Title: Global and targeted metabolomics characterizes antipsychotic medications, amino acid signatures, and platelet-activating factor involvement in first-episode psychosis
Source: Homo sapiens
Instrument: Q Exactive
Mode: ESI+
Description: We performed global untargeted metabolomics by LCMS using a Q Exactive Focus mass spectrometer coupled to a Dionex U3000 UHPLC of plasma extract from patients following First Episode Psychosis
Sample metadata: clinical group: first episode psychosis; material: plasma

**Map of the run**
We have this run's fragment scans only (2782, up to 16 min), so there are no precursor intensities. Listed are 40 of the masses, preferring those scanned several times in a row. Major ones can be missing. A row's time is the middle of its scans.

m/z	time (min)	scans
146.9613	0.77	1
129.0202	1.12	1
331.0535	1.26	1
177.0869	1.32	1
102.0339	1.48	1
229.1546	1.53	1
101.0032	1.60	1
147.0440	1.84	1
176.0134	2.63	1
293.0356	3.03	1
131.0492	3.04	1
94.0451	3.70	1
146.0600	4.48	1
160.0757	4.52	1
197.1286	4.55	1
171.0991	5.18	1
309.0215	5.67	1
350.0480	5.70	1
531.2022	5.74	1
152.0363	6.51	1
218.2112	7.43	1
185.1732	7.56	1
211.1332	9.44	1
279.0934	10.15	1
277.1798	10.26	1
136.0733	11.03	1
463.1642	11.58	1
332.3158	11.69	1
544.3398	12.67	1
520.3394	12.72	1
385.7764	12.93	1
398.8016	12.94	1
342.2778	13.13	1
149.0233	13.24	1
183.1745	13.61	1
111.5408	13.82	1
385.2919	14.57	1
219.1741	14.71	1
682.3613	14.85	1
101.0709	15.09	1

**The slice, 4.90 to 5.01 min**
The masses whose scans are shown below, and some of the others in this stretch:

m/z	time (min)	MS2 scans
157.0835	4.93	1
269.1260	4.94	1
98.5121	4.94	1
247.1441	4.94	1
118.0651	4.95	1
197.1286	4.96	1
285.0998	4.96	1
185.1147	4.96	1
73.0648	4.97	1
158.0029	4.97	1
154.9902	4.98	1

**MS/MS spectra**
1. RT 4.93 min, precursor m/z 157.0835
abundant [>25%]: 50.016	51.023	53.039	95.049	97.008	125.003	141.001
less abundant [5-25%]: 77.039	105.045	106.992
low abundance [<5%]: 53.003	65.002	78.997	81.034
Ion formula probably C6H14NaO3+. The call may need more than this one scan.

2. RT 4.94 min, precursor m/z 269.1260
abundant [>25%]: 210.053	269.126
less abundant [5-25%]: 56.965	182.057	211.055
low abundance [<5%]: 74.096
Precursor loses C3H9N to 210.053. Likely Hypaphorine, C[N+](C)(C)C(Cc1c[nH]c2ccccc12)C(=O)O (C14H18N2O2, [M+Na]+). Estimated probability 0.80.
Structure candidates, most likely first:
  Hypaphorine, C[N+](C)(C)C(Cc1c[nH]c2ccccc12)C(=O)O as [M+Na]+ (0.80)
  3-(1H-indol-3-yl)-2-(propylamino)propanoic acid, CCCNC(Cc1c[nH]c2ccccc12)C(=O)O as [M+Na]+ (0.07)
  other (0.13)

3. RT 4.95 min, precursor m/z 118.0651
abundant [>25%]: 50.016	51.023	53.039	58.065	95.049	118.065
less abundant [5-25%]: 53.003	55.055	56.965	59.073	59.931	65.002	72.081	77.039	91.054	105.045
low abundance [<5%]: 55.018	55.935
The ion is C8H8N+.

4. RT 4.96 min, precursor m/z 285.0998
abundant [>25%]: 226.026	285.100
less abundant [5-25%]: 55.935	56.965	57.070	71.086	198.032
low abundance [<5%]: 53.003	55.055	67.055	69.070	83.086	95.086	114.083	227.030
Comes out with scan 2, and the two masses fit one molecule, C14H18N2O2, as [M+Na]+ there and [M+K]+ here. That would make the ion C14H18KN2O2+.

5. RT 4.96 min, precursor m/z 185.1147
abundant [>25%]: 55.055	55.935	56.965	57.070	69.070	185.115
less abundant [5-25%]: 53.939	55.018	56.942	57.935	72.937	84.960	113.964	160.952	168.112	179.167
Low-mass fragments fit 57.070 C4H9+.

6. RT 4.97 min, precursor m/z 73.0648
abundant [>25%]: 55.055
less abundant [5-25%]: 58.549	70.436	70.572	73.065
Precursor loses H2O to 55.055. Ion C4H9O+, likely [M+H]+ of C4H8O; structure open. This scan alone may not settle the call. Estimated probability 0.82.
Structure candidates for C4H8O [M+H]+, most likely first:
  Butanal, CCCC=O (0.16)
  2-methylpropanal, CC(C)C=O (0.08)
  Butanone, CCC(C)=O (0.06)
  Cyclobutanol, OC1CCC1 (0.05)
  Tetrahydrofuran, C1CCOC1 (0.03)
  other (0.62)

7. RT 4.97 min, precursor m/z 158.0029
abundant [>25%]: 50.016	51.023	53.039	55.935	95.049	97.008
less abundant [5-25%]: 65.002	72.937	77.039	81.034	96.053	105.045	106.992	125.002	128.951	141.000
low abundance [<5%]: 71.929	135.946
Low-mass fragments fit 81.034 C5H5O+.

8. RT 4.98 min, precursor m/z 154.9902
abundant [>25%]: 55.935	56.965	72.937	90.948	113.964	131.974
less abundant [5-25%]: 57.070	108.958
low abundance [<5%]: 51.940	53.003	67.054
Reads as inorganic or metal-containing ion. Estimated probability 0.80.

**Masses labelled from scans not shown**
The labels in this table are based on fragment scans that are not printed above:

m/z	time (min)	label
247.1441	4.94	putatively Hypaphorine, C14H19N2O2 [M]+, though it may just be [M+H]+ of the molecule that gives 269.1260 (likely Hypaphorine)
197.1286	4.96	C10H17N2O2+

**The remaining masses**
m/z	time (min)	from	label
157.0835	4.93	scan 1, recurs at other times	tentatively C6H14NaO3+ (perhaps background, or a peak's tail)
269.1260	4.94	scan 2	likely Hypaphorine, C14H18N2O2 [M+Na]+
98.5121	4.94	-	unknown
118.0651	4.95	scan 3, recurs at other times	probably C8H8N+ (perhaps background, or a peak's tail)
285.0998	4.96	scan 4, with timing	probably [M+K]+ of the molecule that gives 269.1260 (likely Hypaphorine)
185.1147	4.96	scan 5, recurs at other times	unknown (perhaps background, or a peak's tail)
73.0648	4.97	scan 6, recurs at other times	probably C4H8O [M+H]+ (perhaps background, or a peak's tail)
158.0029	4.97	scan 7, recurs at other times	unknown (perhaps background, or a peak's tail)
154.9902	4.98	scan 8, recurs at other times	probably an inorganic or metal-containing ion (perhaps background, or a peak's tail)

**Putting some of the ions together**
- At 4.94 min, 2 masses probably come from one molecule, likely Hypaphorine (C14H18N2O2): 269.1260 [M+Na]+ and 285.0998 [M+K]+.